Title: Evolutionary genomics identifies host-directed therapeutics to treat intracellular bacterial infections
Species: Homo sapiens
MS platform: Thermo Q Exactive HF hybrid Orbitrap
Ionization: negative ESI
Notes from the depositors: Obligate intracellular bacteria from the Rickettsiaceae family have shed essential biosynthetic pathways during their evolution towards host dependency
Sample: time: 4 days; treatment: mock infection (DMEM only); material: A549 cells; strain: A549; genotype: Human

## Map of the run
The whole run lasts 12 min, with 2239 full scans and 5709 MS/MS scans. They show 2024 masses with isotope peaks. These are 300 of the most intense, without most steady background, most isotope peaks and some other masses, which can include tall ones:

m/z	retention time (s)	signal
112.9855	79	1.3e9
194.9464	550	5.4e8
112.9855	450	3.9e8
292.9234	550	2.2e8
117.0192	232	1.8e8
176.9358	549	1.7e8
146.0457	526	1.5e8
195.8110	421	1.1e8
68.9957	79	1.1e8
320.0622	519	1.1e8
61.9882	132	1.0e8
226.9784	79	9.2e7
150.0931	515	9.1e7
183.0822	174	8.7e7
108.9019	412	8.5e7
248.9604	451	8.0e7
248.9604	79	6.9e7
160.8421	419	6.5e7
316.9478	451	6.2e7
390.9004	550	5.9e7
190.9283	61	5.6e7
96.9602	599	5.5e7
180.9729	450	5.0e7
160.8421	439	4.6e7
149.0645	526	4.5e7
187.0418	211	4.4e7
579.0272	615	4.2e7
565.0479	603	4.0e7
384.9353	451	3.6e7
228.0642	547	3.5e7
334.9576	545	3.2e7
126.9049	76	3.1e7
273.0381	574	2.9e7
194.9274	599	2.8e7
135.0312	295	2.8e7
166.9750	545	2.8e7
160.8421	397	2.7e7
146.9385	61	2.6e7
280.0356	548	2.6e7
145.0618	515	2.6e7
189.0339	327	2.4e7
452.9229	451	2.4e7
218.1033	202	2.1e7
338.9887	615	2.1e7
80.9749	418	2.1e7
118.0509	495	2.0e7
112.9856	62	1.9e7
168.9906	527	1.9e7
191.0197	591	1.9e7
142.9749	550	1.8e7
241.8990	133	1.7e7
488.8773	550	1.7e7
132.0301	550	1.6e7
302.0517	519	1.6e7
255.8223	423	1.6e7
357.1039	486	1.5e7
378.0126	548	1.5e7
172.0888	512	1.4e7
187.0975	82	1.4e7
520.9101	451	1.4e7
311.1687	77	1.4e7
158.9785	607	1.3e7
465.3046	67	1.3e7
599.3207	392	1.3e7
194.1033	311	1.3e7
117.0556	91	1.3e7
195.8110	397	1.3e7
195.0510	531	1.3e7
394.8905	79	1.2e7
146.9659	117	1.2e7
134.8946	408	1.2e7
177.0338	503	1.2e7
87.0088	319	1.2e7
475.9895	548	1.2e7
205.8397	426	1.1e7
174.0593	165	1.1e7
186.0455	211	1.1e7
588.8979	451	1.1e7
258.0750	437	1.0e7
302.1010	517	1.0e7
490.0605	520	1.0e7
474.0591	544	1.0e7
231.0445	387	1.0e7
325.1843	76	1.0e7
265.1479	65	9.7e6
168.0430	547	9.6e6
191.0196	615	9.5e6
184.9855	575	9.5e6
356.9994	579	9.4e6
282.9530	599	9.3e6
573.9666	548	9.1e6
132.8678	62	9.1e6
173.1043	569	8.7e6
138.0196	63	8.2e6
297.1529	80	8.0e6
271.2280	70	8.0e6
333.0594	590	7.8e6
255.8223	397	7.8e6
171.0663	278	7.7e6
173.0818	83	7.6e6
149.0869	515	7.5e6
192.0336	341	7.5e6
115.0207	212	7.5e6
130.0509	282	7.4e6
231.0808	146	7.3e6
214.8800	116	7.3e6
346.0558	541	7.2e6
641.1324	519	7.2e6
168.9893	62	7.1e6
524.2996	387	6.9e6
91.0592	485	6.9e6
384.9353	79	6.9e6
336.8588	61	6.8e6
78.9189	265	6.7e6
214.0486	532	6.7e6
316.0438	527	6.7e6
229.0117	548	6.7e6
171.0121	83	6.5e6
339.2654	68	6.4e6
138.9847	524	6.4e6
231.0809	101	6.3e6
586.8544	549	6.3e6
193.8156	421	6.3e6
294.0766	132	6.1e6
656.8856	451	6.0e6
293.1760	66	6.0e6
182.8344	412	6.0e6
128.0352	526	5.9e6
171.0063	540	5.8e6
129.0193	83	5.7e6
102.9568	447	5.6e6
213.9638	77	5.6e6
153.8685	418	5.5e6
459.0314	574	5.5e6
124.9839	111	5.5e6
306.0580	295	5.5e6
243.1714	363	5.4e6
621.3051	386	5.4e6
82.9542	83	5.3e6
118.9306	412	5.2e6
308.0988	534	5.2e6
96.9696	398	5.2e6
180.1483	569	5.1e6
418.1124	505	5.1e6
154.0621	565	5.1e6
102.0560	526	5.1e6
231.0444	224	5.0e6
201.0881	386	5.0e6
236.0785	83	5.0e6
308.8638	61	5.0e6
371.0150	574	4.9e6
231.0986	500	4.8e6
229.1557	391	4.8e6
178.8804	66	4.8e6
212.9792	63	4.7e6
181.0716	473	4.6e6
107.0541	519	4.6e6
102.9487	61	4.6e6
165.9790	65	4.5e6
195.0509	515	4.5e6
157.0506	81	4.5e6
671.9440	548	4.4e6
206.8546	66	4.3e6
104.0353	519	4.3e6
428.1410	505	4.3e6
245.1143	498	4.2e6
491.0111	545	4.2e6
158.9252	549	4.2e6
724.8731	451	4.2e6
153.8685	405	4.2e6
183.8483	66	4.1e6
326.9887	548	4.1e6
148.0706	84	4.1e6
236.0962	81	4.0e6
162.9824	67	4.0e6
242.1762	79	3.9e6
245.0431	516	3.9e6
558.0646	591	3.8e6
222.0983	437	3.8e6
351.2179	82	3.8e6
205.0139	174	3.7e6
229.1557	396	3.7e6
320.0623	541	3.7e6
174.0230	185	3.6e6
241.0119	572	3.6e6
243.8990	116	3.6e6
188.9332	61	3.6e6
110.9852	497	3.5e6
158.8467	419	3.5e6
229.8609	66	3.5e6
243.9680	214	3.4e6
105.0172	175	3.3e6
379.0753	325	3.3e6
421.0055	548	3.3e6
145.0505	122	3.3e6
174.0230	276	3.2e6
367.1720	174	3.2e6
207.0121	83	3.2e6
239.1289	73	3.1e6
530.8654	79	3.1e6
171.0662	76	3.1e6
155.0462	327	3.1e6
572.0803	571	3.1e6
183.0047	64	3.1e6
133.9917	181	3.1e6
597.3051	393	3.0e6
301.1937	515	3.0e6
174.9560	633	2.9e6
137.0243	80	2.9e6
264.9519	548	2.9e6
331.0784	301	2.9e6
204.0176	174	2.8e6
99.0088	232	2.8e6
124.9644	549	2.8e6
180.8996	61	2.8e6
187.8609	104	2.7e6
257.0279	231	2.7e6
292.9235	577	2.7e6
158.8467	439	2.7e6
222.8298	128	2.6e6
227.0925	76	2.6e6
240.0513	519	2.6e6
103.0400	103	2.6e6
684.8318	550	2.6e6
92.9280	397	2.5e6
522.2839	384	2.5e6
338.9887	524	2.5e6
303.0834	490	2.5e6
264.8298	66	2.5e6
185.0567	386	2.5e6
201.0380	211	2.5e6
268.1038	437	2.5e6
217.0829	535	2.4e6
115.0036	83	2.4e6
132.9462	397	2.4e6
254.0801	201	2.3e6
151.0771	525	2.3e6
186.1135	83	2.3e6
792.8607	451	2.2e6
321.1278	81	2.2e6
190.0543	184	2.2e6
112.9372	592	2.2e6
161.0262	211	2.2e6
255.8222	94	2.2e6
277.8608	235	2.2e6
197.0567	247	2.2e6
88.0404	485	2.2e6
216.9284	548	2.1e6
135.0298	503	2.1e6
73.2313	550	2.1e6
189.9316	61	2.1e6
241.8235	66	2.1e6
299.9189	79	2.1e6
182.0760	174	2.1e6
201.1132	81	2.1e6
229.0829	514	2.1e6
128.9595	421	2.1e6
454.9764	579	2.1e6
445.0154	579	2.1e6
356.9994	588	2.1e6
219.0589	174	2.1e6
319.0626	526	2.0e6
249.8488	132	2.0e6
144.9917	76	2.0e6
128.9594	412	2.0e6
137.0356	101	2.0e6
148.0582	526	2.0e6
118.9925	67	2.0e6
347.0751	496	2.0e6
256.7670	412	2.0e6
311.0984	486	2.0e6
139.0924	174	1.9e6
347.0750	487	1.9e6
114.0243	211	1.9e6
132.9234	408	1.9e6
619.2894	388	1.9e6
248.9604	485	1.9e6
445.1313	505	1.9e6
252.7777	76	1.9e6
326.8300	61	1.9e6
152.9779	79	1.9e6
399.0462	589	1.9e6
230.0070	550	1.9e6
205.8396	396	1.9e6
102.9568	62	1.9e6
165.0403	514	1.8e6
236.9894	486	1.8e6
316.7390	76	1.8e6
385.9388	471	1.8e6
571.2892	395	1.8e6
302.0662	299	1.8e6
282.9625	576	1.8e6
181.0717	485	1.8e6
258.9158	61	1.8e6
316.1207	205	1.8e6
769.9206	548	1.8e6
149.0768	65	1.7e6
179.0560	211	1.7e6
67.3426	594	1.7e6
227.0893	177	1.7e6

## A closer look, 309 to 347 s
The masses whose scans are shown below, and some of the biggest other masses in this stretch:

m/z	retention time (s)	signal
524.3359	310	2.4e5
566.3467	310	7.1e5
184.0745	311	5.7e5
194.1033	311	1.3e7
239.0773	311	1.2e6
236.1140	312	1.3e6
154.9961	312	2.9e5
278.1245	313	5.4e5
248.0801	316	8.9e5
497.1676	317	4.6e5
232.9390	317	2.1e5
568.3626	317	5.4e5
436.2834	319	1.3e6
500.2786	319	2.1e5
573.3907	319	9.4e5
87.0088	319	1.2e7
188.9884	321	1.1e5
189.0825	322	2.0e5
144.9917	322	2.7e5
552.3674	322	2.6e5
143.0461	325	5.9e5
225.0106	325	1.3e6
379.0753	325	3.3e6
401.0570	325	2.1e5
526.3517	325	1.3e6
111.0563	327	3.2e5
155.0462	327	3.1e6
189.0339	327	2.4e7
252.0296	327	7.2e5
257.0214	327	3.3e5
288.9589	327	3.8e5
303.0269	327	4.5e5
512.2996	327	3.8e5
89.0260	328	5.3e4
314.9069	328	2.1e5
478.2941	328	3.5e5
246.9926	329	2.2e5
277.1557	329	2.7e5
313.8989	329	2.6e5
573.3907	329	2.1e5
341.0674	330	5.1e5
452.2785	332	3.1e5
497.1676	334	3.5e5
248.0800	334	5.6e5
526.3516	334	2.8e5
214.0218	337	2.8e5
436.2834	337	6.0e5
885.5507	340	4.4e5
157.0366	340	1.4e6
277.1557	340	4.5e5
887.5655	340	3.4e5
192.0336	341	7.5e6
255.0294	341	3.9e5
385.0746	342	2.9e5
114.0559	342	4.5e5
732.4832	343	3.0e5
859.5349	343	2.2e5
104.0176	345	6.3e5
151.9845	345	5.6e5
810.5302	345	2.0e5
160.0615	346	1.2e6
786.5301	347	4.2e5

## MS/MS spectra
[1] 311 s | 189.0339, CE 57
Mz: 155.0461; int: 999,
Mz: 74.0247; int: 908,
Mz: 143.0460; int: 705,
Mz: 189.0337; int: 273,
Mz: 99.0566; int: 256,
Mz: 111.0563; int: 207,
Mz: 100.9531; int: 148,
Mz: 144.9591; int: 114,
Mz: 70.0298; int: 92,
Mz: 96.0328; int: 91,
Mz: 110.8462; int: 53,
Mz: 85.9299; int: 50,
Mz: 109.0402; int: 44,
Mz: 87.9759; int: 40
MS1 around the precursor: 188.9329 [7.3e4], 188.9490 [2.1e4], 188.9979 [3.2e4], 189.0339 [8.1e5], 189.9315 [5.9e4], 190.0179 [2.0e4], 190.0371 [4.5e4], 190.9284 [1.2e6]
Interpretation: C6H9N2O3S-; most likely C6H10N2O3S as [M-H]-. No structure assigned. (p = 1.00). Class: Carboxylic acids and derivatives.
Possible structures for C6H10N2O3S [M-H]- (probability): 2-[[(4R)-1,3-thiazolidine-4-carbonyl]amino]acetic acid, O=C(O)CNC(=O)C1CSCN1 (in silico) 0.23; something else 0.77
Peak assignments: 70.0298 C3H4NO- (loss of C3H5NO2S); 74.0247 C2H4NO2- (loss of C4H5NOS); 99.0566 C4H7N2O- (loss of C2H2O2S); 109.0402 C5H5N2O- (loss of CH4O2S); 111.0563 C5H7N2O- (loss of CH2O2S); 143.0460 C5H7N2O3- (loss of CH2S); 155.0461 C6H7N2O3- (loss of H2S); 189.0337 precursor

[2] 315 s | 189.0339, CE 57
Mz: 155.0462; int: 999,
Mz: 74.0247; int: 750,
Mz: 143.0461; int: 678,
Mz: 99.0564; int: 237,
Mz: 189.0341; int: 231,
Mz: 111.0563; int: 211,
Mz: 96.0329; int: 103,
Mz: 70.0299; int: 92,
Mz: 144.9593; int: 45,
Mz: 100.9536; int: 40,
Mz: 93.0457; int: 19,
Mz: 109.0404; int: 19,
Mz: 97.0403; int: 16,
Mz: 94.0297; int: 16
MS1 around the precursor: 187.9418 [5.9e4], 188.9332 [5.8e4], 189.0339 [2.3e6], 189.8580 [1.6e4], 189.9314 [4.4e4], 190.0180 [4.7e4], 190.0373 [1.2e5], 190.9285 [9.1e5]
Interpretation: The ion is C6H9N2O3S-. (p = 1.00). Class: Carboxylic acids and derivatives.
Peak assignments: 70.0299 C3H4NO- (loss of C3H5NO2S); 74.0247 C2H4NO2- (loss of C4H5NOS); 96.0329 C4H4N2O-•; 99.0564 C4H7N2O- (loss of C2H2O2S); 111.0563 C5H7N2O- (loss of CH2O2S); 143.0461 C5H7N2O3- (loss of CH2S); 155.0462 C6H7N2O3- (loss of H2S); 189.0341 precursor

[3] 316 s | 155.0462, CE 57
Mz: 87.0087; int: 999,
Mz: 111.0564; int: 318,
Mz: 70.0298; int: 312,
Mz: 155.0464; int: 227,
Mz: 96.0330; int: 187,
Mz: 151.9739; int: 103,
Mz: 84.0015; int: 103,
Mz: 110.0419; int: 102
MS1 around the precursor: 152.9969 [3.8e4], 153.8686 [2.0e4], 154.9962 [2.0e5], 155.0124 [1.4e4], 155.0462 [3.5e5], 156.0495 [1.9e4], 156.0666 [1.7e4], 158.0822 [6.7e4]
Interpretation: Appears at about the same time as scan 1, whose fragments include this mass, so it may be a piece formed before the scan. Without that clue: The ion is C6H7N2O3-. (p = 0.97).
Peak assignments: 70.0298 C3H4NO- (loss of C3H3NO2); 87.0087 C3H3O3- (loss of C3H4N2); 96.0330 C4H4N2O-•; 111.0564 C5H7N2O- (loss of CO2); 155.0464 precursor

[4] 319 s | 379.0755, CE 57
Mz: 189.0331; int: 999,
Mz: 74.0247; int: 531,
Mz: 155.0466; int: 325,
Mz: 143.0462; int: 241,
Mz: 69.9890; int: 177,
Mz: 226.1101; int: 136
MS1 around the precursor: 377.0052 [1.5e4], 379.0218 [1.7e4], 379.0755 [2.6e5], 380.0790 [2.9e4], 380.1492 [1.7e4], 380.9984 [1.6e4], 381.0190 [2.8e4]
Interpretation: Comes out with scan 1, and the two masses fit one molecule, C6H10N2O3S, as [M-H]- there and [2M-H]- here. That would make the ion C12H19N4O6S2-.
Peak assignments: 74.0247 C2H4NO2-; 143.0462 C5H7N2O3-; 155.0466 C6H7N2O3-

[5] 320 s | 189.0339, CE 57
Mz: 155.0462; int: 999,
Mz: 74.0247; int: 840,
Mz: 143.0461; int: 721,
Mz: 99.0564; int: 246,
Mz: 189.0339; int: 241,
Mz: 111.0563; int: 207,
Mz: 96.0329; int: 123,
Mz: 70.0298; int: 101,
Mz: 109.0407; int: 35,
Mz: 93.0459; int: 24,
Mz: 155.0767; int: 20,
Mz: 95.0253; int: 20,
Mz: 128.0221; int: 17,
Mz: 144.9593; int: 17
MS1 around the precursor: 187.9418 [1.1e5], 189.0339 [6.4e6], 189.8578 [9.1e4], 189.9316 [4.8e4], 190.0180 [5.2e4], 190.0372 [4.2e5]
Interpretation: The ion is C6H9N2O3S-. (p = 1.00).
Peak assignments: 70.0298 C3H4NO- (loss of C3H5NO2S); 74.0247 C2H4NO2- (loss of C4H5NOS); 96.0329 C4H4N2O-•; 99.0564 C4H7N2O- (loss of C2H2O2S); 111.0563 C5H7N2O- (loss of CH2O2S); 143.0461 C5H7N2O3- (loss of CH2S); 155.0462 C6H7N2O3- (loss of H2S); 189.0339 precursor

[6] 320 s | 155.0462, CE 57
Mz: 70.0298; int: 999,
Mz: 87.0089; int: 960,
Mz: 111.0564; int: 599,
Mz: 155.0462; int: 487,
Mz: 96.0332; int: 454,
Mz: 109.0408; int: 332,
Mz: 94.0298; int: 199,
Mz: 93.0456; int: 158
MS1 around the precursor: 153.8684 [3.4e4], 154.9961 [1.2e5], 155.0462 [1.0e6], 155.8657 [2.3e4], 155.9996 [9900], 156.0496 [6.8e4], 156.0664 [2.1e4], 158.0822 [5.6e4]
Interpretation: Elutes with scan 1, whose fragments include this mass, so it may be a piece formed before the scan. Going by this scan only: The ion is C6H7N2O3-. (p = 1.00).
Peak assignments: 70.0298 C3H4NO- (loss of C3H3NO2); 87.0089 C3H3O3- (loss of C3H4N2); 93.0456 C5H5N2- (loss of CH2O3); 94.0298 C5H4NO- (loss of CH3NO2); 96.0332 C4H4N2O-•; 109.0408 C5H5N2O- (loss of CH2O2); 111.0564 C5H7N2O- (loss of CO2); 155.0462 precursor

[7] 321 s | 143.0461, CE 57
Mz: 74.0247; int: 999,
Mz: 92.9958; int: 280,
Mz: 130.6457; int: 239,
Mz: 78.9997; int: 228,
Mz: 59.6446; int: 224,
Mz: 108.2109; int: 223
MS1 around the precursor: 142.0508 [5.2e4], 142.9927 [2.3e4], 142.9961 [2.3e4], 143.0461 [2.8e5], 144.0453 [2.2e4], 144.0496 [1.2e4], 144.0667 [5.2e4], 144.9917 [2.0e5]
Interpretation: Elutes with scan 1, which has this ion among its fragments, so it may be a piece formed before the scan. Going by this scan only: Tentative composition C5H7N2O3-. Some main peaks are unassigned, so the spectrum may be mixed.

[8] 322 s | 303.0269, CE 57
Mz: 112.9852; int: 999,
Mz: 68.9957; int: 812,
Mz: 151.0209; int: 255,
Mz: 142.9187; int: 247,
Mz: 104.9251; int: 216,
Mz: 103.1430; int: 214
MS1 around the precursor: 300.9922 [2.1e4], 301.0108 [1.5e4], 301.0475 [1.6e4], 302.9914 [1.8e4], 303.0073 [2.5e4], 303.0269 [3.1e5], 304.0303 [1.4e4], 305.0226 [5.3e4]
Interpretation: Elutes with scan 1, and the two masses fit one molecule, C6H10N2O3S, as [M-H]- there and [M+CF3COO]- here. That would make the ion C8H10F3N2O5S-.
Peak assignments: 68.9957 CF3-; 112.9852 C2F3O2- (loss of C6H10N2O3S)

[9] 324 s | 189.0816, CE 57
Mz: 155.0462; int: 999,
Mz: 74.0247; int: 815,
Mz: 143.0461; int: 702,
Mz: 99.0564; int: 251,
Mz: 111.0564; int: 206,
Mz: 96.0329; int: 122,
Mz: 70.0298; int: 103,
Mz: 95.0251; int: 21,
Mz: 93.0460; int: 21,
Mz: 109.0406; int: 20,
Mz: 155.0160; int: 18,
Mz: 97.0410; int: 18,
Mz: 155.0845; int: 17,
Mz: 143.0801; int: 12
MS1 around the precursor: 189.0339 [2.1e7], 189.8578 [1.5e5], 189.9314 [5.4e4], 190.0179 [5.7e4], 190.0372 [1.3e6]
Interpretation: Formula: undetermined. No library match. The spectrum may be mixed.

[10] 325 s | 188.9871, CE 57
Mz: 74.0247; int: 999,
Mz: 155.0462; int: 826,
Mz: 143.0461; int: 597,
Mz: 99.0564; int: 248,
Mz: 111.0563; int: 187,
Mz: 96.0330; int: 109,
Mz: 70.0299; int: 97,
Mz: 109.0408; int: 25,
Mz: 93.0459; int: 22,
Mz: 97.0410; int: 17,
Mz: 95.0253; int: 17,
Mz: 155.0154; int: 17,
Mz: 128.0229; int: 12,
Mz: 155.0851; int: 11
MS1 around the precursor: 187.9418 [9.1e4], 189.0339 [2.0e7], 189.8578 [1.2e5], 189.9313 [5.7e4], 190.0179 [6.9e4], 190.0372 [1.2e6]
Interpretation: Formula: undetermined. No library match. The spectrum may be mixed.

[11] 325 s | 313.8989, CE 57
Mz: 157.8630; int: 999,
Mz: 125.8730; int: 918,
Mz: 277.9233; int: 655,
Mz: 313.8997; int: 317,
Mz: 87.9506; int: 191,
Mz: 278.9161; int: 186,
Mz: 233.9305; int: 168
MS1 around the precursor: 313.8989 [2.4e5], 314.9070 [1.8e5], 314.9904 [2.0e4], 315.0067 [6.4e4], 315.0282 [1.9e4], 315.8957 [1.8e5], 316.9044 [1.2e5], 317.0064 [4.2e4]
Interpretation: Likely inorganic or metal-containing ion. (p = 0.80)

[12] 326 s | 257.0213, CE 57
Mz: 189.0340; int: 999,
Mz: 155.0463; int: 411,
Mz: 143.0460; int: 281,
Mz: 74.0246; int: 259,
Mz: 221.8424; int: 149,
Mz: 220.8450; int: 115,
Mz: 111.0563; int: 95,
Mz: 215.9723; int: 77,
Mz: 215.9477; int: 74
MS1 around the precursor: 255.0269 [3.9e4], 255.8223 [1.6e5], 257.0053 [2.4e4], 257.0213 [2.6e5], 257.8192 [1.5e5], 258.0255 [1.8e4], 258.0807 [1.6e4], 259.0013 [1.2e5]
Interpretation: This mass peaks at the same time as that of scan 1, and the two masses fit one molecule, C6H10N2O3S, as [M-H]- there and [M-H+HCOONa]- here. The ion is then C7H10N2NaO5S-.
Peak assignments: 74.0246 C2H4NO2- (loss of C5H6NNaO3S); 111.0563 C5H7N2O- (loss of C2H3NaO4S); 143.0460 C5H7N2O3- (loss of C2H3NaO2S); 155.0463 C6H7N2O3- (loss of CH3NaO2S); 189.0340 C6H9N2O3S- (loss of CHNaO2)

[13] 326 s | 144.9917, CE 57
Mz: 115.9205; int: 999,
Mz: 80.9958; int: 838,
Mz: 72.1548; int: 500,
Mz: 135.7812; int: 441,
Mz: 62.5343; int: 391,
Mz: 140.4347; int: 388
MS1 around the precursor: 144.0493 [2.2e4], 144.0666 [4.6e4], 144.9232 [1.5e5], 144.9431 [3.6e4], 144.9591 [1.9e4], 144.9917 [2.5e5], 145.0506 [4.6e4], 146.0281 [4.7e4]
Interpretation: Tentative composition C3HF4O2-. Some main peaks are unassigned, so the spectrum may be mixed. The spectrum may be mixed.

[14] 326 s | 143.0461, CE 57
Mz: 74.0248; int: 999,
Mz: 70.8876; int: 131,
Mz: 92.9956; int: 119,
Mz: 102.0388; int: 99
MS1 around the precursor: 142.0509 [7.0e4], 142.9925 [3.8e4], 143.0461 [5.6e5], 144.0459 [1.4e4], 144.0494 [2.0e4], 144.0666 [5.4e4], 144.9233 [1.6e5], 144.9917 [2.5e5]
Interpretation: This mass peaks at the same time as that of scan 1, whose fragments include this mass, so it may be a piece broken off in the ion source. From this scan alone: C5H7N2O3-; most likely C5H8N2O3 as [M-H]-. No structure assigned. (p = 0.79).
Peak assignments: 74.0248 C2H4NO2- (loss of C3H3NO)

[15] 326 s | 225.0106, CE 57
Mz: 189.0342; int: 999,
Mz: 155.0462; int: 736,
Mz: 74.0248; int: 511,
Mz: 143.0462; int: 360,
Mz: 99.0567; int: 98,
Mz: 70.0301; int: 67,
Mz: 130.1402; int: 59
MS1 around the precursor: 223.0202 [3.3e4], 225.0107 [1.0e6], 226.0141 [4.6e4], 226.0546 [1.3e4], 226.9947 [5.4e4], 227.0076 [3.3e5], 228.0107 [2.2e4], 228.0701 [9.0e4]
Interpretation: This mass peaks at the same time as that of scan 1, and together they fit one molecule, C6H10N2O3S, as [M-H]- there and [M+Cl]- here. So this ion is probably C6H10ClN2O3S-.
Possible structures for C6H10N2O3S [M+Cl]- (probability): 2-[[(4R)-1,3-thiazolidine-4-carbonyl]amino]acetic acid, O=C(O)CNC(=O)C1CSCN1 (in silico) 0.14; something else 0.86
Peak assignments: 70.0301 C3H4NO- (loss of C3H6ClNO2S); 74.0248 C2H4NO2- (loss of C4H6ClNOS); 99.0567 C4H7N2O- (loss of C2H3ClO2S); 143.0462 C5H7N2O3- (loss of CH3ClS); 155.0462 C6H7N2O3-; 189.0342 C6H9N2O3S- (loss of HCl)

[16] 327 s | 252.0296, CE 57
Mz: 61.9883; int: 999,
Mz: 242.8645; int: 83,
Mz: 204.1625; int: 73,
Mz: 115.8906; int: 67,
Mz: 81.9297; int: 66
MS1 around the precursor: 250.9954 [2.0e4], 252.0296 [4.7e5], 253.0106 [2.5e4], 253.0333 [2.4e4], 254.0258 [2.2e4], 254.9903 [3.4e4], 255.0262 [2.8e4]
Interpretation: This mass peaks at the same time as that of scan 1, and together they fit one molecule, C6H10N2O3S, as [M-H]- there and [M+NO3]- here. Going by this scan only: Candidate ion formulas, none certain: C6H10N3O6S- 0.40. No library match.

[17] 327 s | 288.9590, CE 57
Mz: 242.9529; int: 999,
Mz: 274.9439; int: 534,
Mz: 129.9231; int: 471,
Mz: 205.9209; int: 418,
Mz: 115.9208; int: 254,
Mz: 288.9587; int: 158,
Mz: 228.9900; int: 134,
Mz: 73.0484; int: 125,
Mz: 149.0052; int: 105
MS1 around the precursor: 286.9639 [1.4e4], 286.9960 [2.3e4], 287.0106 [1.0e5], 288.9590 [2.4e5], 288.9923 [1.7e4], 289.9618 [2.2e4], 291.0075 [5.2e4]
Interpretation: Likely inorganic or metal-containing ion. (p = 0.80)

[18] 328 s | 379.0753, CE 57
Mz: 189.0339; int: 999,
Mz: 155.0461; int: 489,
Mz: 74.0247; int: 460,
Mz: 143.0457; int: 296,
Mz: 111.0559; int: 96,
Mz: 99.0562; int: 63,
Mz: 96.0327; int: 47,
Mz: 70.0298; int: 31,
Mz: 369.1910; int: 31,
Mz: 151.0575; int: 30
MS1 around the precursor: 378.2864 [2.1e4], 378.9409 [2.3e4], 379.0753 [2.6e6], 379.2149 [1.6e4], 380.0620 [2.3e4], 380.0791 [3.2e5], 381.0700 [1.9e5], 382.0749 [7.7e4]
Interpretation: This mass peaks at the same time as that of scan 1, and the two masses fit one molecule, C6H10N2O3S, as [M-H]- there and [2M-H]- here. That would make the ion C12H19N4O6S2-.
Peak assignments: 74.0247 C2H4NO2-; 99.0562 C4H7N2O-; 111.0559 C5H7N2O-; 143.0457 C5H7N2O3-; 155.0461 C6H7N2O3-; 189.0339 C6H9N2O3S- (loss of C6H10N2O3S)

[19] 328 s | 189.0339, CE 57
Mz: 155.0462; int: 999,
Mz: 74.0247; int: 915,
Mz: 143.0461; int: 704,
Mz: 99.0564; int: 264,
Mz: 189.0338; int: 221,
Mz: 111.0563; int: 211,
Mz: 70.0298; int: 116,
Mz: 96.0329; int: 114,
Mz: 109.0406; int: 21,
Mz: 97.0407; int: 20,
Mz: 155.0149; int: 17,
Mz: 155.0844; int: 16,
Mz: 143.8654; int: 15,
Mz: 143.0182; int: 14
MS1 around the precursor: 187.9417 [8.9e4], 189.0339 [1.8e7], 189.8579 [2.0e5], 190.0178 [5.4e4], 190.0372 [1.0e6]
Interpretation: The ion is C6H9N2O3S-. (p = 1.00). Class: Carboxylic acids and derivatives.
Peak assignments: 70.0298 C3H4NO- (loss of C3H5NO2S); 74.0247 C2H4NO2- (loss of C4H5NOS); 96.0329 C4H4N2O-•; 99.0564 C4H7N2O- (loss of C2H2O2S); 111.0563 C5H7N2O- (loss of CH2O2S); 143.0461 C5H7N2O3- (loss of CH2S); 155.0462 C6H7N2O3- (loss of H2S); 189.0338 precursor

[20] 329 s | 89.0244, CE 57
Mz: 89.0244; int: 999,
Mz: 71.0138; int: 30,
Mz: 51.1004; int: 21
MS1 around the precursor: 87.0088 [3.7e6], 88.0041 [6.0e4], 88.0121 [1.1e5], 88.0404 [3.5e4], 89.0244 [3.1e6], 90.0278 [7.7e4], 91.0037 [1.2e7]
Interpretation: C3H5O3-; most likely C3H6O3 as [M-H]-. No structure assigned. A better scan would help confirm this. (p = 0.84).
Possible structures for C3H6O3 [M-H]- (probability): prop-2-ene-1,1,2-triol, C=C(O)C(O)O 0.20; 1,1-dihydroxypropan-2-one, CC(=O)C(O)O 0.11; 1-hydroperoxyprop-2-en-1-ol, C=CC(O)OO 0.10; Lactic acid, CC(O)C(=O)O 0.08; Glyceraldehyde, O=CC(O)CO 0.06; something else 0.45
Peak assignments: 71.0138 C3H3O2- (loss of H2O); 89.0244 precursor

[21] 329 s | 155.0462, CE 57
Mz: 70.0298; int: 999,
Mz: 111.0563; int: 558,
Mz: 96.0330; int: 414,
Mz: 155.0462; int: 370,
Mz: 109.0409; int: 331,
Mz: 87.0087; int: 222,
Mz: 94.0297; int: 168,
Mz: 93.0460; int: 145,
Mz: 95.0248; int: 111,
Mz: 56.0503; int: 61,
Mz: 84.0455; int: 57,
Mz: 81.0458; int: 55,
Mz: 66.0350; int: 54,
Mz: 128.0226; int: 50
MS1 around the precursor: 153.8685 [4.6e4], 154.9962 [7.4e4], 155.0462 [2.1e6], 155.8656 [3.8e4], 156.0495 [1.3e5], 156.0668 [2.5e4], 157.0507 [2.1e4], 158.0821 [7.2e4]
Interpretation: This mass peaks at the same time as that of scan 1, which has this ion among its fragments, so it may be a piece broken off in the ion source. Going by this scan only: The ion is C6H7N2O3-. (p = 1.00).
Peak assignments: 56.0503 C3H6N- (loss of C3HNO3); 66.0350 C4H4N- (loss of C2H3NO3); 70.0298 C3H4NO- (loss of C3H3NO2); 81.0458 C4H5N2- (loss of C2H2O3); 84.0455 C4H6NO- (loss of C2HNO2); 87.0087 C3H3O3- (loss of C3H4N2); 93.0460 C5H5N2- (loss of CH2O3); 94.0297 C5H4NO- (loss of CH3NO2); 95.0248 C4H3N2O- (loss of C2H4O2); 96.0330 C4H4N2O-•; 109.0409 C5H5N2O- (loss of CH2O2); 111.0563 C5H7N2O- (loss of CO2); 155.0462 precursor

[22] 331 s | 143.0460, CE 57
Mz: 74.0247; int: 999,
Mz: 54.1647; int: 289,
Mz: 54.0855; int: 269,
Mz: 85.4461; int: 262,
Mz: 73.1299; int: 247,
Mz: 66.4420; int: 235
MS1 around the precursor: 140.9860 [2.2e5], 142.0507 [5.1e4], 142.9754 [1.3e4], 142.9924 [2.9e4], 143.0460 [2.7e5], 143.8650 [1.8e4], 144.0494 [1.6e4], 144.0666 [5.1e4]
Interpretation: This mass peaks at the same time as that of scan 1, whose fragments include this mass, so it may be a piece broken off in the ion source. From this scan alone: The ion is C5H7N2O3-. A better scan would help confirm this. Some main peaks are unassigned, so the spectrum may be mixed.

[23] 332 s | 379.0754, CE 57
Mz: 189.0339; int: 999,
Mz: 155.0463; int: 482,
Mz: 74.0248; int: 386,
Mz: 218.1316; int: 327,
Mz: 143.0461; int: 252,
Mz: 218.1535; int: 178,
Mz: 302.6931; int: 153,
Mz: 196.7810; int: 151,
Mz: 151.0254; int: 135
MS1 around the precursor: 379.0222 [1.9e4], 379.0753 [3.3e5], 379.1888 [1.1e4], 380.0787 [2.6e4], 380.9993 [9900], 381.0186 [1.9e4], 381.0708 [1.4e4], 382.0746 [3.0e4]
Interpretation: This mass peaks at the same time as that of scan 1, and the two masses fit one molecule, C6H10N2O3S, as [M-H]- there and [2M-H]- here. That would make the ion C12H19N4O6S2-.
Peak assignments: 74.0248 C2H4NO2-; 143.0461 C5H7N2O3-; 155.0463 C6H7N2O3-; 189.0339 C6H9N2O3S- (loss of C6H10N2O3S)

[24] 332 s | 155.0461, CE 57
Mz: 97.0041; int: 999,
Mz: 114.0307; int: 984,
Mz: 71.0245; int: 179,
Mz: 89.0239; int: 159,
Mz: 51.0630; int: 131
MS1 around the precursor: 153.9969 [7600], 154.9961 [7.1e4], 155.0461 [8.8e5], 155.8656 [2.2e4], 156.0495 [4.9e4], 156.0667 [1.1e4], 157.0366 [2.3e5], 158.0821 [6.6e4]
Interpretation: This mass peaks at the same time as that of scan 1, which has this ion among its fragments, so it may be a piece broken off in the ion source. Without that clue: The ion is C6H7N2O3-. (p = 0.92).
Peak assignments: 71.0245 C2H3N2O- (loss of C4H4O2); 89.0239 C3H5O3- (loss of C3H2N2); 97.0041 C3HN2O2- (loss of C3H6O)

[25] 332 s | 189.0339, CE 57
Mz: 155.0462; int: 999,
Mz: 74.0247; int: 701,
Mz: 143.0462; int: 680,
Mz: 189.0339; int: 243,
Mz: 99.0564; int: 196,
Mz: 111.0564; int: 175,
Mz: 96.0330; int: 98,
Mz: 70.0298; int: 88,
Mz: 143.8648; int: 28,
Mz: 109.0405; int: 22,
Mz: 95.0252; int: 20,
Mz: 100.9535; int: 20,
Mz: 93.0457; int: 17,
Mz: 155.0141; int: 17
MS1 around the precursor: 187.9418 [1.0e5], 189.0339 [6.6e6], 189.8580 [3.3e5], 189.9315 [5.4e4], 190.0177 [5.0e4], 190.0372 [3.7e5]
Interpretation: The ion is C6H9N2O3S-. (p = 1.00). Class: Carboxylic acids and derivatives.
Peak assignments: 70.0298 C3H4NO- (loss of C3H5NO2S); 74.0247 C2H4NO2- (loss of C4H5NOS); 99.0564 C4H7N2O- (loss of C2H2O2S); 111.0564 C5H7N2O- (loss of CH2O2S); 143.0462 C5H7N2O3- (loss of CH2S); 155.0462 C6H7N2O3- (loss of H2S); 189.0339 precursor

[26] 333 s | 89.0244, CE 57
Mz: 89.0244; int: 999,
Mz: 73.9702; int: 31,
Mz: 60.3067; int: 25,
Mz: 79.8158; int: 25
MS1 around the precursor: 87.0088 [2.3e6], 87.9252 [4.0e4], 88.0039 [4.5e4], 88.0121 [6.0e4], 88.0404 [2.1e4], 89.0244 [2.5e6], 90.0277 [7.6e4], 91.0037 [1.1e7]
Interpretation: The ion is C3H5O3-. A better scan would help confirm this.

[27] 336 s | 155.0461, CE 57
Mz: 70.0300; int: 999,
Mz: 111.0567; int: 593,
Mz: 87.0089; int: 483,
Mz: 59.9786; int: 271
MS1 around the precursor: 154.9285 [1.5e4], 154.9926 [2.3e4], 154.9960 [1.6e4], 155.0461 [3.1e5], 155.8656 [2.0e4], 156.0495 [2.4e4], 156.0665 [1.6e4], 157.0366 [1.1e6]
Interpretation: This mass peaks at the same time as that of scan 1, whose fragments include this mass, so it may be a piece formed before the scan. Without that clue: The ion is C6H7N2O3-. (p = 0.98).
Peak assignments: 70.0300 C3H4NO- (loss of C3H3NO2); 87.0089 C3H3O3- (loss of C3H4N2); 111.0567 C5H7N2O- (loss of CO2)

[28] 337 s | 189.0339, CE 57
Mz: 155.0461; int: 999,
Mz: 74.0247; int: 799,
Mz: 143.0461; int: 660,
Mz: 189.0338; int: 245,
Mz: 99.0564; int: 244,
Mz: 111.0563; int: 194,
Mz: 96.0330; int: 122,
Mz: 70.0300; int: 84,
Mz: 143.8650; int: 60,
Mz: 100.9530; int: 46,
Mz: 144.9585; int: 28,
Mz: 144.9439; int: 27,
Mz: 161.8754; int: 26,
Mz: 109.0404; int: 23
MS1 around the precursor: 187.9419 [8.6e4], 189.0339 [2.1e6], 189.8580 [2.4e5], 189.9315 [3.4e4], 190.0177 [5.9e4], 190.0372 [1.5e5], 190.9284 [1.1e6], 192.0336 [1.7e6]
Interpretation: C6H9N2O3S-; most likely C6H10N2O3S as [M-H]-. No structure assigned. (p = 1.00). Class: Carboxylic acids and derivatives.
Possible structures for C6H10N2O3S [M-H]- (probability): 2-[[(4R)-1,3-thiazolidine-4-carbonyl]amino]acetic acid, O=C(O)CNC(=O)C1CSCN1 (in silico) 0.23; something else 0.77
Peak assignments: 70.0300 C3H4NO- (loss of C3H5NO2S); 74.0247 C2H4NO2- (loss of C4H5NOS); 96.0330 C4H4N2O-•; 99.0564 C4H7N2O- (loss of C2H2O2S); 111.0563 C5H7N2O- (loss of CH2O2S); 143.0461 C5H7N2O3- (loss of CH2S); 155.0461 C6H7N2O3- (loss of H2S); 189.0338 precursor

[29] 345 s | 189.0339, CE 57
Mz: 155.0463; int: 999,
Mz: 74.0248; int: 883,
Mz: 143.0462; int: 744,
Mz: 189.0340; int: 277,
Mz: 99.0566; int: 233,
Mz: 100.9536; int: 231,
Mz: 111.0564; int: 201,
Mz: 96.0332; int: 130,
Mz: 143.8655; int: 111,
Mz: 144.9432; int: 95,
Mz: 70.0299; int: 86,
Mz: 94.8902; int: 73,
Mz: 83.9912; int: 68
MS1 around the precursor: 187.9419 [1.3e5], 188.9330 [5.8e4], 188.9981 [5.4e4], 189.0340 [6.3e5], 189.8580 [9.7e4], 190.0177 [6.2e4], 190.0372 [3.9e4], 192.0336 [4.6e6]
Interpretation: C6H9N2O3S-; most likely C6H10N2O3S as [M-H]-. No structure assigned. (p = 1.00). Class: Carboxylic acids and derivatives.
Possible structures for C6H10N2O3S [M-H]- (probability): 2-[[(4R)-1,3-thiazolidine-4-carbonyl]amino]acetic acid, O=C(O)CNC(=O)C1CSCN1 (in silico) 0.23; something else 0.77
Peak assignments: 70.0299 C3H4NO- (loss of C3H5NO2S); 74.0248 C2H4NO2- (loss of C4H5NOS); 83.9912 C3H2NS- (loss of C3H7NO3); 96.0332 C4H4N2O-•; 99.0566 C4H7N2O- (loss of C2H2O2S); 111.0564 C5H7N2O- (loss of CH2O2S); 143.0462 C5H7N2O3- (loss of CH2S); 155.0463 C6H7N2O3- (loss of H2S); 189.0340 precursor

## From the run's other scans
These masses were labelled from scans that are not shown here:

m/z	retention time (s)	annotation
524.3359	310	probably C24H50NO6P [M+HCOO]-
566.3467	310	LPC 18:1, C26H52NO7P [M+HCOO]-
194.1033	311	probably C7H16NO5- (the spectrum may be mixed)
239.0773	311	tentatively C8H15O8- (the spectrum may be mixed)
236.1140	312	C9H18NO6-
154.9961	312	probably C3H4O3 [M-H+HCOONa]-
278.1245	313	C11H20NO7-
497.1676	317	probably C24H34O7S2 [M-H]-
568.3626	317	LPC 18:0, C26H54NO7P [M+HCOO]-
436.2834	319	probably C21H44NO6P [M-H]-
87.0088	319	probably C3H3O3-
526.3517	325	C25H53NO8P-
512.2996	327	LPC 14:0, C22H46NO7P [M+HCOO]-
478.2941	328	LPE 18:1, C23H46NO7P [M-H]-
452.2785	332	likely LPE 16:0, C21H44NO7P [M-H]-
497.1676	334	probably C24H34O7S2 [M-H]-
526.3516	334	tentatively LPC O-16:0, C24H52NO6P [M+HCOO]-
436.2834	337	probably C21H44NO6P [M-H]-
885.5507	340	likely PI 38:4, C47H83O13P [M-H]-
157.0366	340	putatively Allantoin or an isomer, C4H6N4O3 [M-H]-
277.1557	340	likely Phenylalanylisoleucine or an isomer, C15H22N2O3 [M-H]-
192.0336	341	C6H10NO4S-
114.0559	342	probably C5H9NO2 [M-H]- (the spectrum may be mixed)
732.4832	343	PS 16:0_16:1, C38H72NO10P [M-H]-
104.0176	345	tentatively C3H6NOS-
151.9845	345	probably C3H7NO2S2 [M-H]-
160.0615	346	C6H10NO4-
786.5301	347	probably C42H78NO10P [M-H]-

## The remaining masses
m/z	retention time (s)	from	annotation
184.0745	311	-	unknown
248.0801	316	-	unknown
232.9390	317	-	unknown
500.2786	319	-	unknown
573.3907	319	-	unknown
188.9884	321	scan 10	unknown
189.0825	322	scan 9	unknown
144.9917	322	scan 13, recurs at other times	tentatively C3HF4O2- (the spectrum may be mixed) (perhaps background, or a peak's tail)
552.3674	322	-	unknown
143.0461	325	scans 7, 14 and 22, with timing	C5H7N2O3-, probably an in-source fragment of the molecule that gives 189.0339 (C6H10N2O3S)
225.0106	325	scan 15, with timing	probably [M+Cl]- of the molecule that gives 189.0339 (C6H10N2O3S)
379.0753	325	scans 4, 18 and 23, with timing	probably [2M-H]- of the molecule that gives 189.0339 (C6H10N2O3S)
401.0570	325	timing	probably [2M+Na-2H]- of the molecule that gives 189.0339 (C6H10N2O3S)
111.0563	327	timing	probably an in-source fragment of the molecule that gives 189.0339 (C6H10N2O3S)
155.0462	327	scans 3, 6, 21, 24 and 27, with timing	C6H7N2O3-, probably an in-source fragment of the molecule that gives 189.0339 (C6H10N2O3S)
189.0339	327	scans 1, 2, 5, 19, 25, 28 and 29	probably C6H10N2O3S [M-H]-
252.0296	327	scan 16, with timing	probably [M+NO3]- of the molecule that gives 189.0339 (C6H10N2O3S)
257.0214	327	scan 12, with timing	probably [M-H+HCOONa]- of the molecule that gives 189.0339 (C6H10N2O3S)
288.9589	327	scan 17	probably an inorganic or metal-containing ion
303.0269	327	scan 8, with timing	probably [M+CF3COO]- of the molecule that gives 189.0339 (C6H10N2O3S)
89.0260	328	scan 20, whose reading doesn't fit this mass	unknown
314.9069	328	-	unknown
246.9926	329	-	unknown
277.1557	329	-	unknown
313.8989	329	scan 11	probably an inorganic or metal-containing ion
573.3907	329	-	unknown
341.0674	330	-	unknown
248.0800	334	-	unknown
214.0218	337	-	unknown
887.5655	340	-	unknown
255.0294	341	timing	probably [M+NO3]- of the molecule that gives 192.0336 (C6H11NO4S)
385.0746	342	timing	probably [2M-H]- of the molecule that gives 192.0336 (C6H11NO4S)
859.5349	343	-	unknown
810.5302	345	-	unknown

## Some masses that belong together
- At 327 s, 10 masses probably come from one molecule, C6H10N2O3S: 189.0339 [M-H]-, 225.0106 [M+Cl]-, 252.0296 [M+NO3]-, 257.0214 [M-H+HCOONa]-, 303.0269 [M+CF3COO]-, 379.0753 [2M-H]-, 401.0570 [2M+Na-2H]-, 111.0563 fragment, 143.0461 fragment and 155.0462 fragment.
- At 341 s, 3 masses probably come from one molecule, C6H11NO4S: 192.0336 [M-H]-, 255.0294 [M+NO3]- and 385.0746 [2M-H]-.